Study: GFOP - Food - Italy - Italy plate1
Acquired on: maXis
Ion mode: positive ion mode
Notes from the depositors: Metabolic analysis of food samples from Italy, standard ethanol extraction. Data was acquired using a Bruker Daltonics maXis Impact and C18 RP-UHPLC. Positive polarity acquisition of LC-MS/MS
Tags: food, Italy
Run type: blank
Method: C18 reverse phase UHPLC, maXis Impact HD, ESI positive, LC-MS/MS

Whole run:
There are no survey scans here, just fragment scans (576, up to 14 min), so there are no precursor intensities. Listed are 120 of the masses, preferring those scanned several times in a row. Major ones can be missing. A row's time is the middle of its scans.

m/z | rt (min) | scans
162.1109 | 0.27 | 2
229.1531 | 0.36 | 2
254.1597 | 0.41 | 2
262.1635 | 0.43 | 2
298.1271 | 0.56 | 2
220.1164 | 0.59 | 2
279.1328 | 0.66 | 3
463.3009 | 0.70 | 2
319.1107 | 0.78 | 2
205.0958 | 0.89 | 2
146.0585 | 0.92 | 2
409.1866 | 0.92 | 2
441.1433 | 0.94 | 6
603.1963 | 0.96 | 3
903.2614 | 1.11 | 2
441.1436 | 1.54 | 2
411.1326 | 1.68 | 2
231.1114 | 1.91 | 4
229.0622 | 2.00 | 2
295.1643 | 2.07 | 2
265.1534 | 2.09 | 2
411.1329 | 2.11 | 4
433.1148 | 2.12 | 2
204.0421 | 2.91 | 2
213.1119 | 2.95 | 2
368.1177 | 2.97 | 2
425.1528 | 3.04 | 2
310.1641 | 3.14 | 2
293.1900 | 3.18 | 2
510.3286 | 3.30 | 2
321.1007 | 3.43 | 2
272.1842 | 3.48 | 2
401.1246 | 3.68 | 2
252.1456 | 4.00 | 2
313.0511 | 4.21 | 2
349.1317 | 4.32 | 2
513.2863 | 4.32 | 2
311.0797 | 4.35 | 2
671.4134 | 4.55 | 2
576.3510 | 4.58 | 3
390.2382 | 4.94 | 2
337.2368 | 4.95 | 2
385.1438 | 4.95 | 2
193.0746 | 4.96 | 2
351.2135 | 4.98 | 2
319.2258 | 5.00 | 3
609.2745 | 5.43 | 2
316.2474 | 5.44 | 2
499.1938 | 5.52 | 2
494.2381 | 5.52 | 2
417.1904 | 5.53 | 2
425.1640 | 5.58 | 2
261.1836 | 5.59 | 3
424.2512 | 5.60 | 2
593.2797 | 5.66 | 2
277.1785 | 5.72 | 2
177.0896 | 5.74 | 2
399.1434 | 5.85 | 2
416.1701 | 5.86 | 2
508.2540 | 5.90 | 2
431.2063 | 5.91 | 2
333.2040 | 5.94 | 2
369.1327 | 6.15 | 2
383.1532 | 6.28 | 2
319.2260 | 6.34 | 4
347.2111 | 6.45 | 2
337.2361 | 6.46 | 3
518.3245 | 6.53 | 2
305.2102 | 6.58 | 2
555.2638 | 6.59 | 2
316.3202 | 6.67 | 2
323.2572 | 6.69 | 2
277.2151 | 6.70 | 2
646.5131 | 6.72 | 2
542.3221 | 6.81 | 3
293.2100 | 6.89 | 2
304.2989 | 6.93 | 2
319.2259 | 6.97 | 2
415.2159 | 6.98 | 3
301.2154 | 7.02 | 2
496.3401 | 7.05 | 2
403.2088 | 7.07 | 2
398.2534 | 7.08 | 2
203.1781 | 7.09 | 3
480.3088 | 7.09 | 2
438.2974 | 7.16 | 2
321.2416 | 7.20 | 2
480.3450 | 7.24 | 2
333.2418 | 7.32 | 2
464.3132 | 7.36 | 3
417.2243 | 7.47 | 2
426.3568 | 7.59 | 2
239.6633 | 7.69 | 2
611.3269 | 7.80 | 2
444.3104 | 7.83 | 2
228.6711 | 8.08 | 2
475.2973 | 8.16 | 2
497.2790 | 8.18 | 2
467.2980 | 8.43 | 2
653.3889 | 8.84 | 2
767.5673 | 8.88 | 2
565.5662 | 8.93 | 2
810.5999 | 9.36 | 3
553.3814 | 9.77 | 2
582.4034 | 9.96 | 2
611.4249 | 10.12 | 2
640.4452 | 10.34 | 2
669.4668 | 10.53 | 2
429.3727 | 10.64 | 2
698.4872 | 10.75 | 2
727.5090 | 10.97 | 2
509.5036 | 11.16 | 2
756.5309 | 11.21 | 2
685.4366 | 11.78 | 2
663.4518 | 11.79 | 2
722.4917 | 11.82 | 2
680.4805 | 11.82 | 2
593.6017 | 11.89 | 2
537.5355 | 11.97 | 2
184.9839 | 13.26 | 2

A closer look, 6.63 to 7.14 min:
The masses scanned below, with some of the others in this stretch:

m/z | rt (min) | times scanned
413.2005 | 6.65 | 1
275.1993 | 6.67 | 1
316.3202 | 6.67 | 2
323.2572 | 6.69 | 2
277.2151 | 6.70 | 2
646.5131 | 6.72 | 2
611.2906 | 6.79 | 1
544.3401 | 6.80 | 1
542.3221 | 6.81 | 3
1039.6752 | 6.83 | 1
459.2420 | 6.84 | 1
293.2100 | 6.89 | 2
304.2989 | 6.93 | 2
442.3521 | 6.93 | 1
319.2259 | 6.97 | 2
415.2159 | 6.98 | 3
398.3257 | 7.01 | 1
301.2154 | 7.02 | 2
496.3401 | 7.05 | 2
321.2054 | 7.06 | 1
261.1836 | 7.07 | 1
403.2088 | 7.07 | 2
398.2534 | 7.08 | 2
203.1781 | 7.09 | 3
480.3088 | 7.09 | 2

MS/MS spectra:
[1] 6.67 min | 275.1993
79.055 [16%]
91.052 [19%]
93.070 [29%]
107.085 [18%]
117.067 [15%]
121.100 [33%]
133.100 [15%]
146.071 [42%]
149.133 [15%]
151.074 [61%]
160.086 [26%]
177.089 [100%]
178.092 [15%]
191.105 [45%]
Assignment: Composition C18H27O2+; not identified further. Estimated probability 0.99.
Fragment ions:
- 91.052 C7H7+
- 93.070 C7H9+
- 107.085 C8H11+
- 121.100 C9H13+
- 133.100 C10H13+
- 149.133 C11H17+
- 151.074 C9H11O2+
- 177.089 C11H13O2+ (loss of C7H14)
- 191.105 C12H15O2+ (loss of C6H12)
Candidates for C18H28O3 [M+H-H2O]+, with the chance of each:
- 0.10 CCCCCCCC(O)C=Cc1ccc(OC)c(OC)c1 (in silico)
- 0.90 something else

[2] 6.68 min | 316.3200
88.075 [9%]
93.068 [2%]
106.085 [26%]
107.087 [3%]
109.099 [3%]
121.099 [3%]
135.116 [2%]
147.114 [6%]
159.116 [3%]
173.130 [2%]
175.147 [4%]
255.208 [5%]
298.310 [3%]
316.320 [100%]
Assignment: Ion formula probably C19H42NO2+. Estimated probability 0.66.
Fragment ions:
- 88.075 C4H10NO+
- 93.068 C7H9+
- 106.085 C4H12NO2+
- 109.099 C8H13+
- 121.099 C9H13+
- 135.116 C10H15+
- 298.310 C19H40NO+ (loss of H2O)
- 316.320 C19H42NO2+ (precursor)

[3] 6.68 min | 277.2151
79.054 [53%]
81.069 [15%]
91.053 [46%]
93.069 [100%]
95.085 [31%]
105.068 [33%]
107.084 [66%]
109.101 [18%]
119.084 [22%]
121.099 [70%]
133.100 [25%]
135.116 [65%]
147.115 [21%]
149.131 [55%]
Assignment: Composition C18H29O2+; not identified further. Estimated probability 1.00.
Fragment ions:
- 79.054 C6H7+
- 81.069 C6H9+
- 91.053 C7H7+
- 93.069 C7H9+
- 95.085 C7H11+
- 105.068 C8H9+
- 107.084 C8H11+
- 109.101 C8H13+
- 119.084 C9H11+
- 121.099 C9H13+
- 133.100 C10H13+
- 135.116 C10H15+
- 147.115 C11H15+
- 149.131 C11H17+

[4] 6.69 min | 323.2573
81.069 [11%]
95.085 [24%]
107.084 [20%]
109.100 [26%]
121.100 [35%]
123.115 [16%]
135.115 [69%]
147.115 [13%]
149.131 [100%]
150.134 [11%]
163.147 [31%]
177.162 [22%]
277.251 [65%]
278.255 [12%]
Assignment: Imbricatolic Acid, C20H34O3, [M+H]+, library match (level 2). SMILES C=C1CCC2C(C)(C(=O)O)CCCC2(C)C1CCC(C)CCO. Compound class: Lipids and lipid-like molecules > Prenol lipids.
Fragment ions:
- 81.069 C6H9+
- 95.085 C7H11+
- 107.084 C8H11+
- 109.100 C8H13+
- 121.100 C9H13+
- 123.115 C9H15+
- 135.115 C10H15+
- 147.115 C11H15+
- 149.131 C11H17+
- 163.147 C12H19+
- 177.162 C13H21+
- 277.251 C19H33O+ (loss of CH2O2)

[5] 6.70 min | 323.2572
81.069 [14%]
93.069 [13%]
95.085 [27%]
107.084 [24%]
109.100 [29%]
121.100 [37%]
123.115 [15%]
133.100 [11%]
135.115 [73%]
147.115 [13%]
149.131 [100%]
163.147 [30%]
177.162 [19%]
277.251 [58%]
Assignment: [M+H]+ of Imbricatolic Acid (C20H34O3); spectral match. C=C1CCC2C(C)(C(=O)O)CCCC2(C)C1CCC(C)CCO. (Prenol lipids).
Fragment ions:
- 81.069 C6H9+
- 93.069 C7H9+
- 95.085 C7H11+
- 107.084 C8H11+
- 109.100 C8H13+
- 121.100 C9H13+
- 123.115 C9H15+
- 133.100 C10H13+
- 135.115 C10H15+
- 147.115 C11H15+
- 149.131 C11H17+
- 163.147 C12H19+
- 177.162 C13H21+
- 277.251 C19H33O+ (loss of CH2O2)

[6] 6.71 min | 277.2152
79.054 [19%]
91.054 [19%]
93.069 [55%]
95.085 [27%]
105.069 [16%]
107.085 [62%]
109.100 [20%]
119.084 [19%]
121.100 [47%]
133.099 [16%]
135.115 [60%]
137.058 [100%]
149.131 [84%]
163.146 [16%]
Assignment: Composition C18H29O2+; not identified further. Estimated probability 0.99.
Fragment ions:
- 79.054 C6H7+
- 91.054 C7H7+
- 93.069 C7H9+
- 95.085 C7H11+
- 105.069 C8H9+
- 107.085 C8H11+
- 109.100 C8H13+
- 119.084 C9H11+
- 121.100 C9H13+
- 133.099 C10H13+
- 135.115 C10H15+
- 137.058 C8H9O2+
- 149.131 C11H17+
- 163.146 C12H19+

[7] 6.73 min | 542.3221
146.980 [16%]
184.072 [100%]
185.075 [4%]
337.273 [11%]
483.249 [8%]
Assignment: Ion formula probably C26H50NNaO7P+. Estimated probability 0.87. Class: Glycerophospholipids.
Fragment ions:
- 146.980 C2H5NaO4P+
- 483.249 C23H41NaO7P+ (loss of C3H9N)

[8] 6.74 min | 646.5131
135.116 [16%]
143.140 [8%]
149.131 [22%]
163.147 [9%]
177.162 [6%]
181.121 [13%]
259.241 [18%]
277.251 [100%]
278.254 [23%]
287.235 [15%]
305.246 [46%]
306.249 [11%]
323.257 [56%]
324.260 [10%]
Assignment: Low-mass fragments fit 163.147 C12H19+.

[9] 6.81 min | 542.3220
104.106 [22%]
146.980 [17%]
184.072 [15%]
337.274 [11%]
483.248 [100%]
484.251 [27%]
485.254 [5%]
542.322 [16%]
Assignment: C26H50NNaO7P+; most likely C26H50NO7P as [M+Na]+. No structure assigned. Estimated probability 0.99.
Fragment ions:
- 104.106 C5H14NO+
- 146.980 C2H5NaO4P+
- 483.248 C23H41NaO7P+ (loss of C3H9N)
- 542.322 C26H50NNaO7P+ (precursor)

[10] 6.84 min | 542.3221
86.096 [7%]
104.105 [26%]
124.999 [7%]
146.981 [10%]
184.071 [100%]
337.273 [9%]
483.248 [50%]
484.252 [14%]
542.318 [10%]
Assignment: Ion formula probably C26H50NNaO7P+. Estimated probability 0.87. Class: Glycerophospholipids.
Fragment ions:
- 86.096 C5H12N+
- 104.105 C5H14NO+
- 146.981 C2H5NaO4P+
- 337.273 C21H37O3+
- 483.248 C23H41NaO7P+ (loss of C3H9N)
- 542.318 C26H50NNaO7P+ (precursor)

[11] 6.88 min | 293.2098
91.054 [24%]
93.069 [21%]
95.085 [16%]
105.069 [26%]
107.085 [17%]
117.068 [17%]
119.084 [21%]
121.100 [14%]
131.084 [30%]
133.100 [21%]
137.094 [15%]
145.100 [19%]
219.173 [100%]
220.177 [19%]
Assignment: Composition C18H29O3+; not identified further. Estimated probability 1.00.
Fragment ions:
- 91.054 C7H7+
- 93.069 C7H9+
- 95.085 C7H11+
- 105.069 C8H9+
- 107.085 C8H11+
- 117.068 C9H9+
- 119.084 C9H11+
- 121.100 C9H13+
- 131.084 C10H11+
- 133.100 C10H13+
- 137.094 C9H13O+
- 145.100 C11H13+
- 219.173 C15H23O+ (loss of C3H6O2)

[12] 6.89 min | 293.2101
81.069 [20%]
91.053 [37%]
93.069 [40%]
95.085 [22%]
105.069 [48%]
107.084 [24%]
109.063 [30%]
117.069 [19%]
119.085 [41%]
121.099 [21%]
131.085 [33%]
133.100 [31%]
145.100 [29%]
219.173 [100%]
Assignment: Composition C18H29O3+; not identified further. Estimated probability 1.00.
Fragment ions:
- 81.069 C6H9+
- 91.053 C7H7+
- 93.069 C7H9+
- 95.085 C7H11+
- 105.069 C8H9+
- 107.084 C8H11+
- 109.063 C7H9O+
- 117.069 C9H9+
- 119.085 C9H11+
- 121.099 C9H13+
- 131.085 C10H11+
- 133.100 C10H13+
- 145.100 C11H13+
- 219.173 C15H23O+ (loss of C3H6O2)

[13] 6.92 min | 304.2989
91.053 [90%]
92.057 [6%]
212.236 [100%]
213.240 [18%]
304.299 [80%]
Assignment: [M]+ of C21H38N: Benzododecinium, CCCCCCCCCCCC[N+](C)(C)Cc1ccccc1, or an isomer much like it. Estimated probability 0.96.
Fragment ions:
- 91.053 C7H7+
- 212.236 C14H30N+ (loss of C7H8)
- 304.299 C21H38N+ (precursor)

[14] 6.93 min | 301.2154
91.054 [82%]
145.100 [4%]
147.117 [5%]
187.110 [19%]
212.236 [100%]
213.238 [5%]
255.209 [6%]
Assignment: Composition C20H29O2+; not identified further. Estimated probability 1.00.
Fragment ions:
- 91.054 C7H7+
- 145.100 C11H13+
- 147.117 C11H15+
- 187.110 C13H15O+
- 255.209 C19H27+ (loss of CH2O2)

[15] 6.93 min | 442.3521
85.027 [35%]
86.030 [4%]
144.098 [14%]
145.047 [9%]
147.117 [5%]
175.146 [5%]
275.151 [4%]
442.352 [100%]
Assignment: Composition C25H48NO5+; not identified further. Estimated probability 0.99.
Fragment ions:
- 85.027 C4H5O2+
- 145.047 C6H9O4+
- 175.146 C13H19+
- 442.352 C25H48NO5+ (precursor)

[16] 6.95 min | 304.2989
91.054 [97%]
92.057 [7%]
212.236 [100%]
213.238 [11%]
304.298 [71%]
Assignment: [M]+ of C21H38N: Benzododecinium, CCCCCCCCCCCC[N+](C)(C)Cc1ccccc1, or an isomer much like it. Estimated probability 0.95.
Fragment ions:
- 91.054 C7H7+
- 212.236 C14H30N+ (loss of C7H8)
- 304.298 C21H38N+ (precursor)

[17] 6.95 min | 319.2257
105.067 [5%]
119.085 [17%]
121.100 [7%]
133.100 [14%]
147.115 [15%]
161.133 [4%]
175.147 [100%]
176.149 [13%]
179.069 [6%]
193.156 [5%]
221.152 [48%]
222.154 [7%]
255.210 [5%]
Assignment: Composition C20H31O3+; not identified further. Estimated probability 0.99.
Fragment ions:
- 105.067 C8H9+
- 119.085 C9H11+
- 121.100 C9H13+
- 133.100 C10H13+
- 147.115 C11H15+
- 175.147 C13H19+
- 179.069 C10H11O3+
- 193.156 C13H21O+
- 221.152 C14H21O2+ (loss of C6H10O)
- 255.210 C19H27+ (loss of CH2O2 + H2O)

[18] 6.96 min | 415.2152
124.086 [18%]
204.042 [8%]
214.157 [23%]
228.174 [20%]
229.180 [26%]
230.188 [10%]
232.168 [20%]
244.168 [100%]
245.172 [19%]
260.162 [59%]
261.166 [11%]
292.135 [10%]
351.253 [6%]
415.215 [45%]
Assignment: Ion formula probably C22H31N4O2S+. Estimated probability 0.64.
Fragment ions:
- 124.086 C6H10N3+
- 214.157 C15H20N+
- 230.188 C16H24N+
- 260.162 C16H22NO2+
- 292.135 C16H22NO2S+
- 351.253 C22H31N4+ (loss of O2S)
- 415.215 C22H31N4O2S+ (precursor)

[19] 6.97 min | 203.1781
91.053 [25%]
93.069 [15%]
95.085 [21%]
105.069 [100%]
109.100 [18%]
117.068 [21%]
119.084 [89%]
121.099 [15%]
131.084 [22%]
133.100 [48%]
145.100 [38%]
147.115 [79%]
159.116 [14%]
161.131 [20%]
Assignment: Composition C15H23+; not identified further. Estimated probability 1.00.
Fragment ions:
- 91.053 C7H7+
- 93.069 C7H9+
- 95.085 C7H11+
- 105.069 C8H9+ (loss of C7H14)
- 109.100 C8H13+ (loss of C7H10)
- 117.068 C9H9+ (loss of C6H14)
- 119.084 C9H11+ (loss of C6H12)
- 121.099 C9H13+ (loss of C6H10)
- 131.084 C10H11+ (loss of C5H12)
- 133.100 C10H13+ (loss of C5H10)
- 145.100 C11H13+ (loss of C4H10)
- 147.115 C11H15+ (loss of C4H8)
- 159.116 C12H15+ (loss of C3H8)
- 161.131 C12H17+ (loss of C3H6)

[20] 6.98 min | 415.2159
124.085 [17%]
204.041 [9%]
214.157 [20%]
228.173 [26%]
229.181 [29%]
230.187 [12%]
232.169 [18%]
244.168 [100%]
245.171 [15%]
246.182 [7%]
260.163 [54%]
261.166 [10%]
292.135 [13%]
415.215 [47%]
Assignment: Ion formula probably C22H31N4O2S+. Estimated probability 0.64.
Fragment ions:
- 124.085 C6H10N3+
- 214.157 C15H20N+
- 246.182 C16H24NO+
- 292.135 C16H22NO2S+
- 415.215 C22H31N4O2S+ (precursor)

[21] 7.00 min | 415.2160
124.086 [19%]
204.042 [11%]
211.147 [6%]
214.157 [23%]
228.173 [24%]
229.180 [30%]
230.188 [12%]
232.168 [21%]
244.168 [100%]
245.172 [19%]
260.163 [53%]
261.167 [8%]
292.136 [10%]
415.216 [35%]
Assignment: Ion formula probably C22H31N4O2S+. Estimated probability 0.64.
Fragment ions:
- 124.086 C6H10N3+
- 211.147 C16H19+
- 214.157 C15H20N+
- 228.173 C16H22N+
- 230.188 C16H24N+
- 232.168 C15H22NO+
- 244.168 C16H22NO+
- 292.136 C16H22NO2S+
- 415.216 C22H31N4O2S+ (precursor)

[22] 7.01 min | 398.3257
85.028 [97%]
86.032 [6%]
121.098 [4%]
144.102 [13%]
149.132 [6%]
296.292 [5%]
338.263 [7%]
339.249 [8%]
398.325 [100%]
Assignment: acylcarnitine; CAR 16:1; C23H43NO4; [M+H]+.
Fragment ions:
- 85.028 C4H5O2+
- 144.102 C7H14NO2+
- 149.132 C11H17+
- 296.292 C19H38NO+
- 338.263 C20H36NO3+ (loss of C3H8O)
- 339.249 C20H35O4+ (loss of C3H9N)
- 398.325 C23H44NO4+ (precursor)

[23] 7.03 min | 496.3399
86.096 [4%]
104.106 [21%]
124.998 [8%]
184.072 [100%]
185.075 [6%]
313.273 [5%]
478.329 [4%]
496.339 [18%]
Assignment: [M+H]+ of LPC 16:0, C24H50NO7P (rule-based lipid annotation).
Fragment ions:
- 86.096 C5H12N+
- 104.106 C5H14NO+
- 124.998 C2H6O4P+
- 313.273 C19H37O3+
- 478.329 C24H49NO6P+ (loss of H2O)
- 496.339 C24H51NO7P+ (precursor)

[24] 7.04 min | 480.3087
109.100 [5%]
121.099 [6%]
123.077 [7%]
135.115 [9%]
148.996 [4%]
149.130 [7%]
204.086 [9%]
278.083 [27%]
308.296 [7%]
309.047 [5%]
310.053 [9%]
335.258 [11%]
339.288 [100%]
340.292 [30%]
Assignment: Level 3: LPE 18:1 | C23H46NO7P | [M+H]+. Double-bond position and branching are not determined.
Fragment ions:
- 109.100 C8H13+
- 121.099 C9H13+
- 135.115 C10H15+
- 149.130 C11H17+
- 335.258 C21H35O3+
- 339.288 C21H39O3+

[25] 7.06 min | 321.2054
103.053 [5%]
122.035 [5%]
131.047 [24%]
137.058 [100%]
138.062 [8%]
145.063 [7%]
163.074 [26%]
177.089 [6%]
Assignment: Composition C19H29O4+; not identified further. Estimated probability 1.00.
Fragment ions:
- 103.053 C8H7+
- 131.047 C9H7O+
- 137.058 C8H9O2+
- 145.063 C10H9O+
- 163.074 C10H11O2+
- 177.089 C11H13O2+

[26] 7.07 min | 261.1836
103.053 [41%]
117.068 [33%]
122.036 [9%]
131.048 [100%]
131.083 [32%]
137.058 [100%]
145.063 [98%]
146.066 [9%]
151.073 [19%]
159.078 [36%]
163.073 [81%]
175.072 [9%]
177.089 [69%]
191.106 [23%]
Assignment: Tentatively Paradol, CCCCCCCC(=O)CCc1ccc(O)c(OC)c1 or a related isomer (C17H26O3, [M+H-H2O]+). Estimated probability 0.52.
Fragment ions:
- 103.053 C8H7+
- 117.068 C9H9+
- 131.048 C9H7O+
- 131.083 C10H11+
- 137.058 C8H9O2+
- 145.063 C10H9O+
- 151.073 C9H11O2+
- 159.078 C11H11O+
- 163.073 C10H11O2+ (loss of C7H14)
- 175.072 C11H11O2+ (loss of C6H14)
- 177.089 C11H13O2+ (loss of C6H12)
- 191.106 C12H15O2+ (loss of C5H10)
Candidates for C17H26O3 [M+H-H2O]+, with the chance of each:
- 0.39 Paradol, CCCCCCCC(=O)CCc1ccc(O)c(OC)c1
- 0.61 something else

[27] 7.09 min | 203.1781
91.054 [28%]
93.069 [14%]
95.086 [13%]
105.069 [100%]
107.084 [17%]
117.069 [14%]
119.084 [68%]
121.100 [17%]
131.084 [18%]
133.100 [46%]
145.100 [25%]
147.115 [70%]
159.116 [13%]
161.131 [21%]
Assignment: Composition C15H23+; not identified further. Estimated probability 1.00.
Fragment ions:
- 91.054 C7H7+
- 93.069 C7H9+
- 95.086 C7H11+
- 105.069 C8H9+ (loss of C7H14)
- 107.084 C8H11+ (loss of C7H12)
- 117.069 C9H9+ (loss of C6H14)
- 119.084 C9H11+ (loss of C6H12)
- 121.100 C9H13+ (loss of C6H10)
- 131.084 C10H11+ (loss of C5H12)
- 133.100 C10H13+ (loss of C5H10)
- 145.100 C11H13+ (loss of C4H10)
- 147.115 C11H15+ (loss of C4H8)
- 159.116 C12H15+ (loss of C3H8)
- 161.131 C12H17+ (loss of C3H6)

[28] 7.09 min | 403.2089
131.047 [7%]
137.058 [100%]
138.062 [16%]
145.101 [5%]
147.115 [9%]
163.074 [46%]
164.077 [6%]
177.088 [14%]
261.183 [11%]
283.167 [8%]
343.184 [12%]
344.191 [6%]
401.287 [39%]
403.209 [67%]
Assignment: [M+Na]+ of C21H32O6; probably Diacetoxy-6-gingerdiol, CCCCCC(CC(CCc1ccc(O)c(OC)c1)OC(C)=O)OC(C)=O or a near isomer. Estimated probability 0.75. Class: Fatty Acyls.
Fragment ions:
- 137.058 C8H9O2+
- 145.101 C11H13+
- 147.115 C11H15+
- 163.074 C10H11O2+
- 343.184 C19H28NaO4+ (loss of C2H4O2)
- 403.209 C21H32NaO6+ (precursor)

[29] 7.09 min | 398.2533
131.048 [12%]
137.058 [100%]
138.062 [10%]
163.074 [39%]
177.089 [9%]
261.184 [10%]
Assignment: Appears at about the same time as scan 28, and together they fit one molecule, C21H32O6, as [M+Na]+ there and [M+NH4]+ here. Tentatively Diacetoxy-6-gingerdiol, CCCCCC(CC(CCc1ccc(O)c(OC)c1)OC(C)=O)OC(C)=O or a related isomer (C21H32O6, [M+NH4]+). Estimated probability 0.65. Class: Fatty Acyls.
Fragment ions:
- 131.048 C9H7O+
- 137.058 C8H9O2+
- 163.074 C10H11O2+
- 177.089 C11H13O2+
- 261.184 C17H25O2+

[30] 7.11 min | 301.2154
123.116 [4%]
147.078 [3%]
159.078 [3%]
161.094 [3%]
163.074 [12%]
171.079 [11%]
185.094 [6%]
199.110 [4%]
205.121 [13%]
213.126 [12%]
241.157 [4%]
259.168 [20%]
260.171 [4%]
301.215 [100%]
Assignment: C20H29O2+; most likely C20H28O2 as [M+H]+. No structure assigned. Estimated probability 0.75. Class: Prenol lipids.
Fragment ions:
- 123.116 C9H15+
- 147.078 C10H11O+
- 159.078 C11H11O+
- 161.094 C11H13O+
- 163.074 C10H11O2+
- 171.079 C12H11O+
- 185.094 C13H13O+
- 199.110 C14H15O+
- 205.121 C13H17O2+ (loss of C7H12)
- 213.126 C15H17O+ (loss of C5H12O)
- 241.157 C17H21O+ (loss of C3H8O)
- 259.168 C17H23O2+ (loss of C3H6)
- 301.215 C20H29O2+ (precursor)
Candidates for C20H28O2 [M+H]+, with the chance of each:
- 0.18 Sugiol, CC(C)c1cc2c(cc1O)C1(C)CCCC(C)(C)C1CC2=O
- 0.09 CC(C)c1cc2c(cc1O)C(=O)CC1C(C)(C)CCCC21C
- 0.08 CC(C)c1c(O)ccc2c1CC(=O)C1C(C)(C)CCCC21C
- 0.05 CC(C)c1c(O)ccc2c1CC1OCC3(C)CCCC2(C)C13
- 0.60 something else

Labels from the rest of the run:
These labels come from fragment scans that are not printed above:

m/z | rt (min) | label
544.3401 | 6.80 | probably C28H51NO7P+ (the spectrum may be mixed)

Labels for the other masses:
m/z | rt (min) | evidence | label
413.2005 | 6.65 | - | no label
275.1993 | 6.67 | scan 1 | C18H27O2+
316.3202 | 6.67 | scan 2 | tentatively C19H42NO2+
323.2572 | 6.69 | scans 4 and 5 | putatively Imbricatolic Acid, C20H34O3 [M+H]+
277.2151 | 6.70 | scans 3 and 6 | C18H29O2+
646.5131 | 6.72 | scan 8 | no label
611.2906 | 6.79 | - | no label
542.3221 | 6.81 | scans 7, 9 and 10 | probably C26H50NO7P [M+Na]+
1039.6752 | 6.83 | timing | probably [2M+H]+ of the molecule that gives 542.3221 (C26H50NO7P)
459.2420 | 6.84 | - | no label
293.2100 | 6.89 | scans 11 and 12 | C18H29O3+
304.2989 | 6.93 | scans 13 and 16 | Benzododecinium or an isomer, C21H38N [M]+, usually a lab contaminant
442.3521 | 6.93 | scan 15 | C25H48NO5+
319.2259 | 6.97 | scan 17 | C20H31O3+
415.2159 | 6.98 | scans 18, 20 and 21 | tentatively C22H31N4O2S+
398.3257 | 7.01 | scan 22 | CAR 16:1, C23H43NO4 [M+H]+
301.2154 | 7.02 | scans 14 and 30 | probably C20H28O2 [M+H]+
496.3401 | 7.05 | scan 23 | LPC 16:0, C24H50NO7P [M+H]+
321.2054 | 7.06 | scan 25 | C19H29O4+
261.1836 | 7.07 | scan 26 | tentatively Paradol or an isomer, C17H26O3 [M+H-H2O]+
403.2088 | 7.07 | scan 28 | likely Diacetoxy-6-gingerdiol or an isomer, C21H32O6 [M+Na]+
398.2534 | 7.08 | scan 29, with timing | probably [M+NH4]+ of the molecule that gives 403.2088 (likely Diacetoxy-6-gingerdiol or an isomer)
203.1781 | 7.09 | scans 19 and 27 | C15H23+
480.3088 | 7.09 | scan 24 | LPE 18:1, C23H46NO7P [M+H]+

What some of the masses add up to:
- At 6.81 min, 2 masses probably come from one molecule, C26H50NO7P: 542.3221 [M+Na]+ and 1039.6752 [2M+H]+.
- At 7.07 min, 2 masses probably come from one molecule, likely Diacetoxy-6-gingerdiol or an isomer (C21H32O6): 403.2088 [M+Na]+ and 398.2534 [M+NH4]+.